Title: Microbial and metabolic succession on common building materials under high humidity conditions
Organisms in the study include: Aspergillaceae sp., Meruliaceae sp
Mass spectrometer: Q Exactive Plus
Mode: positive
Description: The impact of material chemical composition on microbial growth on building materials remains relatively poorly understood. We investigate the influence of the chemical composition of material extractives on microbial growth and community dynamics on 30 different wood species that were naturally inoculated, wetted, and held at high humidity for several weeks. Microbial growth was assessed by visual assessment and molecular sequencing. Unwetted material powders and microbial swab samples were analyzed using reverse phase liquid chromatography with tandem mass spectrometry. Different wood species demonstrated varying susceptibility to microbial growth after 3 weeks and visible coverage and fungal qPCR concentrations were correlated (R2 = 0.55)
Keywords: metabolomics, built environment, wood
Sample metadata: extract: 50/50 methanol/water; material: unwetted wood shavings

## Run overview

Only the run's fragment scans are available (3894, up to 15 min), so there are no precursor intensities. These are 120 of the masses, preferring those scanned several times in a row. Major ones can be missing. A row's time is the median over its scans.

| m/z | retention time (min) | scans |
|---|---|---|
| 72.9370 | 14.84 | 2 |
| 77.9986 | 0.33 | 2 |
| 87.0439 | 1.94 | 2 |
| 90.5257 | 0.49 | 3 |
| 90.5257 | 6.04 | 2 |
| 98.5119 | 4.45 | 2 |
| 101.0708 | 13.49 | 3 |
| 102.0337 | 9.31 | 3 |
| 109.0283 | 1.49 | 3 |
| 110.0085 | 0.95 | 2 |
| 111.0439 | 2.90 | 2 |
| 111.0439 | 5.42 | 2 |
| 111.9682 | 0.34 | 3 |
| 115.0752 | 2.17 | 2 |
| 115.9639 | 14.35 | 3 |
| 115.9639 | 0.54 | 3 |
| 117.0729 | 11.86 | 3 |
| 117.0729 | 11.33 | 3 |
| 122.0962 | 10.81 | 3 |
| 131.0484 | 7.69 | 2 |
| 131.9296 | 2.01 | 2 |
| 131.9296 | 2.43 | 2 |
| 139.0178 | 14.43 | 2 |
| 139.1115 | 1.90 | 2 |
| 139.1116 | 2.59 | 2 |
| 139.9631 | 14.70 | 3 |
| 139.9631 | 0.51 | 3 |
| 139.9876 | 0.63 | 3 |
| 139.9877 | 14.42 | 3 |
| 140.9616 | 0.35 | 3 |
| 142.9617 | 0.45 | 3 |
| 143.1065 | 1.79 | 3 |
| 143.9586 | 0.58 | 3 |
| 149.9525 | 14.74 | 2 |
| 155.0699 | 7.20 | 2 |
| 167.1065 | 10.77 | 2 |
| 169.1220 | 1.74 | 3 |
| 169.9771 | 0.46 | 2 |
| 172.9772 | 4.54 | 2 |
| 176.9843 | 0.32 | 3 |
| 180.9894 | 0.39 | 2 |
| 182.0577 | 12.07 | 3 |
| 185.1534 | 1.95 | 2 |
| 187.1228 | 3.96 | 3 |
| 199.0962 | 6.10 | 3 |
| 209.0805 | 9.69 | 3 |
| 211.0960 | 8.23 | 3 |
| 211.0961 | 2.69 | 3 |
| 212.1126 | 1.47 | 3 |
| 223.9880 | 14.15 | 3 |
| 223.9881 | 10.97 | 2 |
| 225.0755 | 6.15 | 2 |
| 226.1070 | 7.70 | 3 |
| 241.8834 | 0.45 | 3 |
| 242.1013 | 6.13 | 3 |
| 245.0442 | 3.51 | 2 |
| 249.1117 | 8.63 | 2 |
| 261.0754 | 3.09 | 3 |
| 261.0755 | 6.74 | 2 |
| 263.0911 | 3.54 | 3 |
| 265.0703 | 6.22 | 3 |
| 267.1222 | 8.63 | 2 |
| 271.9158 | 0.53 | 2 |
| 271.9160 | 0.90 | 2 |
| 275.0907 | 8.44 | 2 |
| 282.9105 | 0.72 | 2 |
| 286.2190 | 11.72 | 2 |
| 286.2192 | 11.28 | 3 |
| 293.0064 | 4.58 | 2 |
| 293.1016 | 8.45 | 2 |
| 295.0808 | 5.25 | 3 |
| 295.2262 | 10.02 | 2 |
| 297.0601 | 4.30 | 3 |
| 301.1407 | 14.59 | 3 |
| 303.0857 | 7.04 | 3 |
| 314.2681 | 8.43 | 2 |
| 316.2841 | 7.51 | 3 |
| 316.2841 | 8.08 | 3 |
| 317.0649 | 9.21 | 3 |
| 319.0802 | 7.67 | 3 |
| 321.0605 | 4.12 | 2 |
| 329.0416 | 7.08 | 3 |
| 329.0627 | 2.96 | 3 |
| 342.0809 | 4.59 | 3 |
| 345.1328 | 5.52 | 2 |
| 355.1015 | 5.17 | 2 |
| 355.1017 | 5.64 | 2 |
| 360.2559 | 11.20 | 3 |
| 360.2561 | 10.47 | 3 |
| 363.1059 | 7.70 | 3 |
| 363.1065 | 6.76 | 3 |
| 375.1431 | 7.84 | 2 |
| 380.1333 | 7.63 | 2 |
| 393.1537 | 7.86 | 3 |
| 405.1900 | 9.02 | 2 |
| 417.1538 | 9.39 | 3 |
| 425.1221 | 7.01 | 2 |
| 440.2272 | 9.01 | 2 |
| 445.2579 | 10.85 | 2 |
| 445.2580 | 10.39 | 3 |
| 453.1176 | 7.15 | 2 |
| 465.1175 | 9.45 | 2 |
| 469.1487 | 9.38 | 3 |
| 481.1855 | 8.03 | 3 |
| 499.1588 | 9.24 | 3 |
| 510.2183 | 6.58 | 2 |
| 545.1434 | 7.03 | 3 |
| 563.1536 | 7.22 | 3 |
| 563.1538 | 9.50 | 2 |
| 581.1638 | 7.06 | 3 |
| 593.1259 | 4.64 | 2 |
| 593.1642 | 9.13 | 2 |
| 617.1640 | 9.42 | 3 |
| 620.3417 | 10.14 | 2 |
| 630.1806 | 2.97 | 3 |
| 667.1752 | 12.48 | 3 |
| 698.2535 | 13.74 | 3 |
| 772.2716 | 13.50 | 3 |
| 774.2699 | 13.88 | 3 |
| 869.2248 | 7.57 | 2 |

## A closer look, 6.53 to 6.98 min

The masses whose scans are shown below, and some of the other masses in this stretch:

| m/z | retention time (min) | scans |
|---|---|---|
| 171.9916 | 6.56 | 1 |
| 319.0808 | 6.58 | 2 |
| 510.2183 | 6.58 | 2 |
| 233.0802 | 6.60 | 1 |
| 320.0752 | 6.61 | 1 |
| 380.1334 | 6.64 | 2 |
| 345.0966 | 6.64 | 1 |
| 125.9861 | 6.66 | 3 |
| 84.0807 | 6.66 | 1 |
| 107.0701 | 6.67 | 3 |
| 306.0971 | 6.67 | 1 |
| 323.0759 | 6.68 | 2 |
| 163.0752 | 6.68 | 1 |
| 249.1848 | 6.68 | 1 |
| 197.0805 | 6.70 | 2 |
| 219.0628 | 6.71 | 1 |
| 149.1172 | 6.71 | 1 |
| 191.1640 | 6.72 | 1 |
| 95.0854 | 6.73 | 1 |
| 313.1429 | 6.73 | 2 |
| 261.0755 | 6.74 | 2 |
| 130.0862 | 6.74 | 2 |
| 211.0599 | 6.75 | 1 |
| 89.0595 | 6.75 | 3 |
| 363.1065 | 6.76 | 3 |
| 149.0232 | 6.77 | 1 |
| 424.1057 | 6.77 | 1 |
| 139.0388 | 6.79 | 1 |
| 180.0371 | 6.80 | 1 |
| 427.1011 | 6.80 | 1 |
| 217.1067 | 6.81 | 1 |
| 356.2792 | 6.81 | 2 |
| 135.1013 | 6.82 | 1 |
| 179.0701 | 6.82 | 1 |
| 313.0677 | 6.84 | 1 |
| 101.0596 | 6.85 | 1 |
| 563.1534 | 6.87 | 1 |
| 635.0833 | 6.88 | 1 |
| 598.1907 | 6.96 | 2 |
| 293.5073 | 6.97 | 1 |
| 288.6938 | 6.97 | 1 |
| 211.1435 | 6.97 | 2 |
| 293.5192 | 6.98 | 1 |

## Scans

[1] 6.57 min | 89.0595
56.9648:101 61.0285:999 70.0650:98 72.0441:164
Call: Tentatively Ethyl acetate, CCOC(C)=O or a related isomer (C4H8O2, [M+H]+).
Peaks:
  61.0285 C2H5O2+
Candidates for C4H8O2 [M+H]+, with the chance of each:
  Ethyl acetate, CCOC(C)=O, p=42%
  other, p=58%

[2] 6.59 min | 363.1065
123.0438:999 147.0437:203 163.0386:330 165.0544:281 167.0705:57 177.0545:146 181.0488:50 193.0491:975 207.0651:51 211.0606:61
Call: The ion is C18H19O8+.
Peaks:
  123.0438 C7H7O2+
  147.0437 C9H7O2+
  163.0386 C9H7O3+
  165.0544 C9H9O3+
  167.0705 C9H11O3+
  177.0545 C10H9O3+
  181.0488 C9H9O4+
  193.0491 C10H9O4+
  207.0651 C11H11O4+
  211.0606 C10H11O5+

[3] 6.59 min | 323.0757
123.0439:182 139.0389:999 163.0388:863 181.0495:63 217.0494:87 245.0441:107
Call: C15H15O8+; most likely C15H14O8 as [M+H]+. No structure assigned.
Peaks:
  123.0439 C7H7O2+
  139.0389 C7H7O3+
  163.0388 C9H7O3+
  181.0495 C9H9O4+
  217.0494 C12H9O4+
  245.0441 C13H9O5+
Candidates for C15H14O8 [M+H]+, with the chance of each:
  O=C(O)CC1OC(=O)C=C1C1Oc2cc(O)cc(O)c2CC1O, p=13%
  O=C1C=C(C2Oc3cc(O)cc(O)c3CC2O)CC(C(=O)O)O1, p=8%
  Leucodelphinidin, Oc1cc(O)c2c(c1)OC(c1cc(O)c(O)c(O)c1)C(O)C2O, p=7%
  other, p=72%

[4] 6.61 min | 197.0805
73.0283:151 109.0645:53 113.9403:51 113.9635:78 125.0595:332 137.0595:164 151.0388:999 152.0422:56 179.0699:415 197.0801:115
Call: Tentatively beta-Hydroxypropiovanillone, COc1cc(C(=O)CCO)ccc1O (C10H12O4, [M+H]+). Likely class: Organooxygen compounds.
Peaks:
  73.0283 C3H5O2+
  109.0645 C7H9O+
  125.0595 C7H9O2+
  137.0595 C8H9O2+
  151.0388 C8H7O3+
  179.0699 C10H11O3+
  197.0801 C10H13O4+ precursor
Candidates for C10H12O4 [M+H]+, with the chance of each:
  beta-Hydroxypropiovanillone, COc1cc(C(=O)CCO)ccc1O, p=56%
  3-hydroxy-1-(3-hydroxy-4-methoxyphenyl)propan-1-one, COc1ccc(C(=O)CCO)cc1O, p=3%
  other, p=41%

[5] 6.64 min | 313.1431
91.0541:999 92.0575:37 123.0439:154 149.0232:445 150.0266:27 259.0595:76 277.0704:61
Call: Benzyl butyl phthalate, CCCCOC(=O)c1ccccc1C(=O)OCc1ccccc1 or a close isomer (C19H20O4, [M+H]+). Likely class: Benzene and substituted derivatives.
Peaks:
  91.0541 C7H7+
  123.0439 C7H7O2+
  149.0232 C8H5O3+
Candidates for C19H20O4 [M+H]+, with the chance of each:
  Benzyl butyl phthalate, CCCCOC(=O)c1ccccc1C(=O)OCc1ccccc1, p=47%
  other, p=53%

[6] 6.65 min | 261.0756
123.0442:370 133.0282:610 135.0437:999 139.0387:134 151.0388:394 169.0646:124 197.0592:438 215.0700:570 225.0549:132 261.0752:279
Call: C14H13O5+; most likely C14H12O5 as [M+H]+. No structure assigned.
Peaks:
  123.0442 C7H7O2+
  133.0282 C8H5O2+
  135.0437 C8H7O2+
  139.0387 C7H7O3+
  151.0388 C8H7O3+
  169.0646 C12H9O+
  197.0592 C13H9O2+
  215.0700 C13H11O3+
  225.0549 C14H9O3+
  261.0752 C14H13O5+ precursor
Candidates for C14H12O5 [M+H]+, with the chance of each:
  5-[2-(3,4-dihydroxyphenyl)ethenyl]benzene-1,2,3-triol, Oc1ccc(C=Cc2cc(O)c(O)c(O)c2)cc1O, p=18%
  2-[(E)-2-(3,4-dihydroxyphenyl)ethenyl]benzene-1,3,5-triol, Oc1cc(O)c(C=Cc2ccc(O)c(O)c2)c(O)c1, p=3%
  other, p=79%

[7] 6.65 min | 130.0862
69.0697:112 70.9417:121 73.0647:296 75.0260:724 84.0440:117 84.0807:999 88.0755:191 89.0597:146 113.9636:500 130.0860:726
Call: C6H12NO2+; most likely C6H11NO2 as [M+H]+. No structure assigned.
Peaks:
  69.0697 C5H9+
  73.0647 C4H9O+
  84.0440 C4H6NO+
  84.0807 C5H10N+
  88.0755 C4H10NO+
  89.0597 C4H9O2+
  130.0860 C6H12NO2+ precursor

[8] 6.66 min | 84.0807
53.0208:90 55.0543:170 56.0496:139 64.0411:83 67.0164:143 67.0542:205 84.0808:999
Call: The ion is C5H10N+.
Peaks:
  55.0543 C4H7+
  56.0496 C3H6N+
  67.0542 C5H7+
  84.0808 C5H10N+ precursor

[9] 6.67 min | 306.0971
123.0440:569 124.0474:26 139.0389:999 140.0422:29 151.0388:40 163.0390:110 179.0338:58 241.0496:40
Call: The ion is C15H16NO6+.
Peaks:
  123.0440 C7H7O2+
  139.0389 C7H7O3+
  151.0388 C8H7O3+
  163.0390 C9H7O3+
  179.0338 C9H7O4+

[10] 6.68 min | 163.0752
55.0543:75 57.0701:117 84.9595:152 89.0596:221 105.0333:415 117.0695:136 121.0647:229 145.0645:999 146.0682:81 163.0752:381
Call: The ion is C10H11O2+.
Peaks:
  55.0543 C4H7+
  105.0333 C7H5O+
  117.0695 C9H9+
  121.0647 C8H9O+
  145.0645 C10H9O+
  163.0752 C10H11O2+ precursor

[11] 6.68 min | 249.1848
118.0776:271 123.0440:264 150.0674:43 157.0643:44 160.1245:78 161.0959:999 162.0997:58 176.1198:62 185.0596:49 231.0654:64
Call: The ion is C16H25O2+. Possibly formed in the source.
Peaks:
  118.0776 C9H10+•
  123.0440 C7H7O2+
  161.0959 C11H13O+

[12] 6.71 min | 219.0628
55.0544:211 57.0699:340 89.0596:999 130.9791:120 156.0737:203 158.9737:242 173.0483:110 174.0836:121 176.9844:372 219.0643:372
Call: Low-mass fragments fit 89.0596 C4H9O2+, 57.0699 C4H9+, 55.0544 C4H7+.

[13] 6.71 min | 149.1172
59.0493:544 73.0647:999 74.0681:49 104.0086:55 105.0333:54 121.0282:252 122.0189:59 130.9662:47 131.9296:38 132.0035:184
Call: C7H17O3+; most likely C7H16O3 as [M+H]+. No structure assigned.
Peaks:
  59.0493 C3H7O+
  73.0647 C4H9O+

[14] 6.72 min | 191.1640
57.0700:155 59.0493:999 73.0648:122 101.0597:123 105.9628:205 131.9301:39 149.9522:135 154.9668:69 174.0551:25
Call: C10H23O3+; most likely C10H22O3 as [M+H]+. No structure assigned. Likely class: Organooxygen compounds.
Peaks:
  57.0700 C4H9+
  59.0493 C3H7O+
  73.0648 C4H9O+
  101.0597 C5H9O2+
Candidates for C10H22O3 [M+H]+, with the chance of each:
  1-(1-butoxypropan-2-yloxy)propan-2-ol, CCCCOCC(C)OCC(C)O, p=18%
  2-(2-butoxypropoxy)propan-1-ol, CCCCOC(C)COC(C)CO, p=5%
  other, p=77%

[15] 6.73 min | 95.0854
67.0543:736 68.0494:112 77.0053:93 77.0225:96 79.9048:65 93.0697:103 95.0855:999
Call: The ion is C7H11+. A better scan would help confirm this.
Peaks:
  67.0543 C5H7+
  95.0855 C7H11+ precursor

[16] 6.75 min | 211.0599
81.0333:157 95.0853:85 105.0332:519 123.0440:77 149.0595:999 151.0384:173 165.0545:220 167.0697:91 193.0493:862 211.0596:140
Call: The ion is C10H11O5+.
Peaks:
  81.0333 C5H5O+
  95.0853 C7H11+
  105.0332 C7H5O+
  123.0440 C7H7O2+
  149.0595 C9H9O2+
  151.0384 C8H7O3+
  165.0545 C9H9O3+
  167.0697 C9H11O3+
  193.0493 C10H9O4+
  211.0596 C10H11O5+ precursor

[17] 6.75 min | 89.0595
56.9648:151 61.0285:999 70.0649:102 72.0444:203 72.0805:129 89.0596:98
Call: Mass differences fit C2H4 to 61.0285. Low-mass fragments fit 61.0285 C2H5O2+.

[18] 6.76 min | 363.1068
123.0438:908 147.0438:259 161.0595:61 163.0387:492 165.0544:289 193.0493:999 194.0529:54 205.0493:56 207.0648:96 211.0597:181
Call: The ion is C18H19O8+.
Peaks:
  123.0438 C7H7O2+
  147.0438 C9H7O2+
  161.0595 C10H9O2+
  163.0387 C9H7O3+
  165.0544 C9H9O3+
  193.0493 C10H9O4+
  205.0493 C11H9O4+
  207.0648 C11H11O4+
  211.0597 C10H11O5+

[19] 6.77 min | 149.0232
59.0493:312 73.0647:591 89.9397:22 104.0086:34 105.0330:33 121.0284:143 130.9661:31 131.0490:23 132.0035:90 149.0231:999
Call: Best ion formula, uncertain: C8H5O3+. Possibly formed in the source.

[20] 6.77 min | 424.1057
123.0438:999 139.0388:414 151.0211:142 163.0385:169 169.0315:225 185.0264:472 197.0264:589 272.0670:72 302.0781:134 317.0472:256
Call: Best ion formula, uncertain: C19H22NO8S+.
Peaks:
  123.0438 C7H7O2+
  139.0388 C7H7O3+
  151.0211 C8H7OS+
  163.0385 C9H7O3+
  169.0315 C8H9O2S+
  185.0264 C8H9O3S+
  197.0264 C9H9O3S+
  302.0781 C16H14O6+•
  317.0472 C16H13O5S+

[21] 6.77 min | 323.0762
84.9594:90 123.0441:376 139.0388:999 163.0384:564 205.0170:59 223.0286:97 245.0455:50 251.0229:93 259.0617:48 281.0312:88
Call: C15H15O8+; most likely C15H14O8 as [M+H]+. No structure assigned.
Peaks:
  123.0441 C7H7O2+
  139.0388 C7H7O3+
  163.0384 C9H7O3+
Candidates for C15H14O8 [M+H]+, with the chance of each:
  O=C(O)CC1OC(=O)C=C1C1Oc2cc(O)cc(O)c2CC1O, p=13%
  O=C1C=C(C2Oc3cc(O)cc(O)c3CC2O)CC(C(=O)O)O1, p=8%
  Leucodelphinidin, Oc1cc(O)c2c(c1)OC(c1cc(O)c(O)c(O)c1)C(O)C2O, p=7%
  other, p=72%

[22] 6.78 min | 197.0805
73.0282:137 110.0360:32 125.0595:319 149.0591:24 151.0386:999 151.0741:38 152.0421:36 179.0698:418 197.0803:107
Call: Tentatively beta-Hydroxypropiovanillone, COc1cc(C(=O)CCO)ccc1O (C10H12O4, [M+H]+).
Peaks:
  73.0282 C3H5O2+
  125.0595 C7H9O2+
  151.0386 C8H7O3+
  179.0698 C10H11O3+
  197.0803 C10H13O4+ precursor
Candidates for C10H12O4 [M+H]+, with the chance of each:
  beta-Hydroxypropiovanillone, COc1cc(C(=O)CCO)ccc1O, p=58%
  3-hydroxy-1-(3-hydroxy-4-methoxyphenyl)propan-1-one, COc1ccc(C(=O)CCO)cc1O, p=3%
  other, p=39%

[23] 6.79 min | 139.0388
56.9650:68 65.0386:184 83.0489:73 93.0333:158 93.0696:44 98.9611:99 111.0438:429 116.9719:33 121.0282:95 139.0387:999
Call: Tentatively 3,4-Dihydroxybenzaldehyde, O=Cc1ccc(O)c(O)c1 or a related isomer (C7H6O3, [M+H]+).
Peaks:
  65.0386 C5H5+
  83.0489 C5H7O+
  93.0333 C6H5O+
  111.0438 C6H7O2+
  121.0282 C7H5O2+
  139.0387 C7H7O3+ precursor
Candidates for C7H6O3 [M+H]+, with the chance of each:
  3,4-Dihydroxybenzaldehyde, O=Cc1ccc(O)c(O)c1, p=30%
  2,3-Dihydroxybenzaldehyde, O=Cc1cccc(O)c1O, p=6%
  2,5-Dihydroxybenzaldehyde, O=Cc1cc(O)ccc1O, p=4%
  other, p=60%

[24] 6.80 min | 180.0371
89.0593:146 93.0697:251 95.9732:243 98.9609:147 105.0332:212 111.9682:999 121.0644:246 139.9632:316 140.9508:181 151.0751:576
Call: No annotation.

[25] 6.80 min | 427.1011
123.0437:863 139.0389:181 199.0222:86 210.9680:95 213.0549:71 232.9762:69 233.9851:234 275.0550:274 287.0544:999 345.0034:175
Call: C22H19O9+; most likely C22H18O9 as [M+H]+. No structure assigned.
Peaks:
  123.0437 C7H7O2+
  139.0389 C7H7O3+
  213.0549 C13H9O3+
  275.0550 C14H11O6+
  287.0544 C15H11O6+

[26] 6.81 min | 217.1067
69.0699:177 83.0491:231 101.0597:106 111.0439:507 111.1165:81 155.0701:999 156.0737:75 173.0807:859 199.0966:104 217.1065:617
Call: Tentatively Lactone G (AA-DEG), O=C1CCCCC(=O)OCCOCCO1 (C10H16O5, [M+H]+).
Peaks:
  69.0699 C5H9+
  83.0491 C5H7O+
  101.0597 C5H9O2+
  111.0439 C6H7O2+
  111.1165 C8H15+
  155.0701 C8H11O3+
  173.0807 C8H13O4+
  199.0966 C10H15O4+
  217.1065 C10H17O5+ precursor
Candidates for C10H16O5 [M+H]+, with the chance of each:
  Lactone G (AA-DEG), O=C1CCCCC(=O)OCCOCCO1, p=61%
  other, p=39%

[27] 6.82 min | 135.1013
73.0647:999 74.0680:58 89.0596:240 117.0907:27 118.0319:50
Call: [M+H]+ of C6H14O3, probably 2-(2-Ethoxyethoxy)ethanol, CCOCCOCCO.
Peaks:
  73.0647 C4H9O+ (*CCOCC)
  89.0596 C4H9O2+
Candidates for C6H14O3 [M+H]+, with the chance of each:
  2-(2-Ethoxyethoxy)ethanol, CCOCCOCCO, p=80%
  other, p=20%

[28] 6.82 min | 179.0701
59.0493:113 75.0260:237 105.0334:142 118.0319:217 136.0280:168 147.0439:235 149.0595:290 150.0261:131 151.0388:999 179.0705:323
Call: C10H11O3+; most likely C10H10O3 as [M+H]+. No structure assigned.
Peaks:
  59.0493 C3H7O+
  105.0334 C7H5O+
  147.0439 C9H7O2+
  149.0595 C9H9O2+
  151.0388 C8H7O3+
  179.0705 C10H11O3+ precursor

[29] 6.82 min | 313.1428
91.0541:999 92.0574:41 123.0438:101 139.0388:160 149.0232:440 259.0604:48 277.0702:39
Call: Benzyl butyl phthalate, CCCCOC(=O)c1ccccc1C(=O)OCc1ccccc1 or a close isomer (C19H20O4, [M+H]+).
Peaks:
  91.0541 C7H7+
  123.0438 C7H7O2+
  139.0388 C7H7O3+
  149.0232 C8H5O3+
Candidates for C19H20O4 [M+H]+, with the chance of each:
  Benzyl butyl phthalate, CCCCOC(=O)c1ccccc1C(=O)OCc1ccccc1, p=47%
  other, p=53%

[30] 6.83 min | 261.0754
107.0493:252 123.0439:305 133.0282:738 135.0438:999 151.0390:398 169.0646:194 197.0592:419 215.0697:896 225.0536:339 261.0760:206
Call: C14H13O5+; most likely C14H12O5 as [M+H]+. No structure assigned. Likely class: Stilbenes.
Peaks:
  107.0493 C7H7O+
  123.0439 C7H7O2+
  133.0282 C8H5O2+
  135.0438 C8H7O2+
  151.0390 C8H7O3+
  169.0646 C12H9O+
  197.0592 C13H9O2+
  215.0697 C13H11O3+
  225.0536 C14H9O3+
  261.0760 C14H13O5+ precursor
Candidates for C14H12O5 [M+H]+, with the chance of each:
  5-[2-(3,4-dihydroxyphenyl)ethenyl]benzene-1,2,3-triol, Oc1ccc(C=Cc2cc(O)c(O)c(O)c2)cc1O, p=18%
  2-[(E)-2-(3,4-dihydroxyphenyl)ethenyl]benzene-1,3,5-triol, Oc1cc(O)c(C=Cc2ccc(O)c(O)c2)c(O)c1, p=3%
  other, p=79%

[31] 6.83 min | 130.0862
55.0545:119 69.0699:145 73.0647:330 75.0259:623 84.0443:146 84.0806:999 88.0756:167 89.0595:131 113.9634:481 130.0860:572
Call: C6H12NO2+; most likely C6H11NO2 as [M+H]+. No structure assigned.
Peaks:
  55.0545 C4H7+
  69.0699 C5H9+
  73.0647 C4H9O+
  84.0443 C4H6NO+
  84.0806 C5H10N+
  88.0756 C4H10NO+
  89.0595 C4H9O2+
  130.0860 C6H12NO2+ precursor

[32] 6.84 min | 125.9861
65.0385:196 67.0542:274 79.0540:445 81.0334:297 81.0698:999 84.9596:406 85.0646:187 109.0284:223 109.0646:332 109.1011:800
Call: No annotation.

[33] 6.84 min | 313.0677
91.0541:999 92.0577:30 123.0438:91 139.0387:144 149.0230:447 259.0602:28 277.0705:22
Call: [M+Na]+ of C15H14O6, probably epicatechin, Oc1cc(O)c2c(c1)OC(c1ccc(O)c(O)c1)C(O)C2. Likely class: Flavonoids. Another ion of the same compound would help confirm this.
Peaks:
  91.0541 C7H7+ benzyl/tropylium
  123.0438 C7H7O2+
  139.0387 C7H7O3+
  149.0230 C8H5O3+

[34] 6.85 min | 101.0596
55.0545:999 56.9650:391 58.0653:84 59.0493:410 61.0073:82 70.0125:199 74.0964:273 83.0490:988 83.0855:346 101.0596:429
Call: The ion is C5H9O2+. Possibly formed in the source.
Peaks:
  55.0545 C4H7+
  59.0493 C3H7O+
  83.0490 C5H7O+
  101.0596 C5H9O2+ precursor

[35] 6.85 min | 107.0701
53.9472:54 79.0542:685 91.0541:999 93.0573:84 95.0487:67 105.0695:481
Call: The ion is C4H11O3+. A better scan would help confirm this. Some main peaks are unassigned, so the spectrum may be mixed.

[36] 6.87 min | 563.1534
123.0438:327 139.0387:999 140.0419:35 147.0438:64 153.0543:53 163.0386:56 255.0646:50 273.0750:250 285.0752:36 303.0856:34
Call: The ion is C30H27O11+.
Peaks:
  123.0438 C7H7O2+
  139.0387 C7H7O3+
  147.0438 C9H7O2+
  153.0543 C8H9O3+
  163.0386 C9H7O3+
  255.0646 C15H11O4+
  273.0750 C15H13O5+

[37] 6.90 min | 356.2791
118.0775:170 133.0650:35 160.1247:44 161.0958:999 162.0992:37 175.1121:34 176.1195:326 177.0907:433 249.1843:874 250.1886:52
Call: Tentatively 1,4-bis(2-tert-butylperoxypropan-2-yl)benzene, CC(C)(C)OOC(C)(C)c1ccc(C(C)(C)OOC(C)(C)C)cc1 (C20H34O4, [M+NH4]+).
Peaks:
  118.0775 C9H10+•
  161.0958 C11H13O+
  176.1195 C12H16O+•
  177.0907 C11H13O2+
Candidates for C20H34O4 [M+NH4]+, with the chance of each:
  1,4-bis(2-tert-butylperoxypropan-2-yl)benzene, CC(C)(C)OOC(C)(C)c1ccc(C(C)(C)OOC(C)(C)C)cc1, p=57%
  other, p=43%

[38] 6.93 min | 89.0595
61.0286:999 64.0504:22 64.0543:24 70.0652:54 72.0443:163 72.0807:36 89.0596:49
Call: The ion is C4H9O2+. Possibly formed in the source.
Peaks:
  61.0286 C2H5O2+
  89.0596 C4H9O2+ precursor

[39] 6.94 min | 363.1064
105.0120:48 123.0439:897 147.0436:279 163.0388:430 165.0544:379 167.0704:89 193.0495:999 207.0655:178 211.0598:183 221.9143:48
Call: The ion is C18H19O8+.
Peaks:
  123.0439 C7H7O2+
  147.0436 C9H7O2+
  163.0388 C9H7O3+
  165.0544 C9H9O3+
  167.0704 C9H11O3+
  193.0495 C10H9O4+
  207.0655 C11H11O4+
  211.0598 C10H11O5+

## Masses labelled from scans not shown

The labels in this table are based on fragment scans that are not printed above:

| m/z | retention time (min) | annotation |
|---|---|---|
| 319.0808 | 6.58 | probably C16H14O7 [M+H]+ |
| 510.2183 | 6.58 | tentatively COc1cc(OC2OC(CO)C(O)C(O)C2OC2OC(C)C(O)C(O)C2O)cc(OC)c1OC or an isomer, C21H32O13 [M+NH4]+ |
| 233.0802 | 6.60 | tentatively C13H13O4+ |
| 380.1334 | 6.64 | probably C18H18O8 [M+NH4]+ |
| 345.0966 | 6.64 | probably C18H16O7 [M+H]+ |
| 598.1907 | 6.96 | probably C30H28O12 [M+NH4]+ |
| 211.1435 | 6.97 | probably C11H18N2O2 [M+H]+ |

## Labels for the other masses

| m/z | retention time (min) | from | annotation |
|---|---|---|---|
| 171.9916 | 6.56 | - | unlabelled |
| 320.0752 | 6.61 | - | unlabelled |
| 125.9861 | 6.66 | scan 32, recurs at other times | unlabelled (perhaps background, or a peak's tail) |
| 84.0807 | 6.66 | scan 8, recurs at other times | C5H10N+ (perhaps background, or a peak's tail) |
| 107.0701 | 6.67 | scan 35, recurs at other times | probably C4H11O3+ (the spectrum may be mixed) (perhaps background, or a peak's tail) |
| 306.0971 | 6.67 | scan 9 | C15H16NO6+ |
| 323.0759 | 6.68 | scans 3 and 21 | probably C15H14O8 [M+H]+ |
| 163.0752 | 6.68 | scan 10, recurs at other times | C10H11O2+ (perhaps background, or a peak's tail) |
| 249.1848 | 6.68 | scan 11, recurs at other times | C16H25O2+ (perhaps background, or a peak's tail) |
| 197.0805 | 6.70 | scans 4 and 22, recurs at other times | tentatively beta-Hydroxypropiovanillone, C10H12O4 [M+H]+ (perhaps background, or a peak's tail) |
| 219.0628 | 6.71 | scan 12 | unlabelled |
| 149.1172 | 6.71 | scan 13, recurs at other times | probably C7H16O3 [M+H]+ (perhaps background, or a peak's tail) |
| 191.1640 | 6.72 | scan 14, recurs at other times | probably C10H22O3 [M+H]+ (perhaps background, or a peak's tail) |
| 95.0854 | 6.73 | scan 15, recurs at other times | probably C7H11+ (perhaps background, or a peak's tail) |
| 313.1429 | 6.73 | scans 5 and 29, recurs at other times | Benzyl butyl phthalate or an isomer, C19H20O4 [M+H]+, usually a lab contaminant (perhaps background, or a peak's tail) |
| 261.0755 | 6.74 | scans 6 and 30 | probably C14H12O5 [M+H]+ |
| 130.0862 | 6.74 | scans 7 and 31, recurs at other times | probably C6H11NO2 [M+H]+ (perhaps background, or a peak's tail) |
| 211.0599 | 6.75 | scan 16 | C10H11O5+ |
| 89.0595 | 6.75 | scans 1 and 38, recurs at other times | tentatively Ethyl acetate or an isomer, C4H8O2 [M+H]+, usually a lab contaminant (perhaps background, or a peak's tail) |
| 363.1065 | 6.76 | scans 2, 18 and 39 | C18H19O8+ |
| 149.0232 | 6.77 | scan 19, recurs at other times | tentatively C8H5O3+ (perhaps background, or a peak's tail) |
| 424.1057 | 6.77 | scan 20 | tentatively C19H22NO8S+ |
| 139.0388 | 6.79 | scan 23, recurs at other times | tentatively 3,4-Dihydroxybenzaldehyde or an isomer, C7H6O3 [M+H]+ (perhaps background, or a peak's tail) |
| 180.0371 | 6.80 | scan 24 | unlabelled |
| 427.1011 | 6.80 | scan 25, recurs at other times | probably C22H18O9 [M+H]+ (perhaps background, or a peak's tail) |
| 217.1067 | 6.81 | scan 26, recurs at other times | tentatively Lactone G (AA-DEG), C10H16O5 [M+H]+, usually a lab contaminant (perhaps background, or a peak's tail) |
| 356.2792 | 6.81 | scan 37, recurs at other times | tentatively 1,4-bis(2-tert-butylperoxypropan-2-yl)benzene, C20H34O4 [M+NH4]+, usually a lab contaminant (perhaps background, or a peak's tail) |
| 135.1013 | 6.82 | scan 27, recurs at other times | likely 2-(2-Ethoxyethoxy)ethanol, C6H14O3 [M+H]+, usually a lab contaminant (perhaps background, or a peak's tail) |
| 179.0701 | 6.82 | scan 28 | probably C10H10O3 [M+H]+ |
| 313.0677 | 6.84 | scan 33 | likely epicatechin, C15H14O6 [M+Na]+ |
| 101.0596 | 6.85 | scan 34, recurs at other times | C5H9O2+ (perhaps background, or a peak's tail) |
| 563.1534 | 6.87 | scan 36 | C30H27O11+ |
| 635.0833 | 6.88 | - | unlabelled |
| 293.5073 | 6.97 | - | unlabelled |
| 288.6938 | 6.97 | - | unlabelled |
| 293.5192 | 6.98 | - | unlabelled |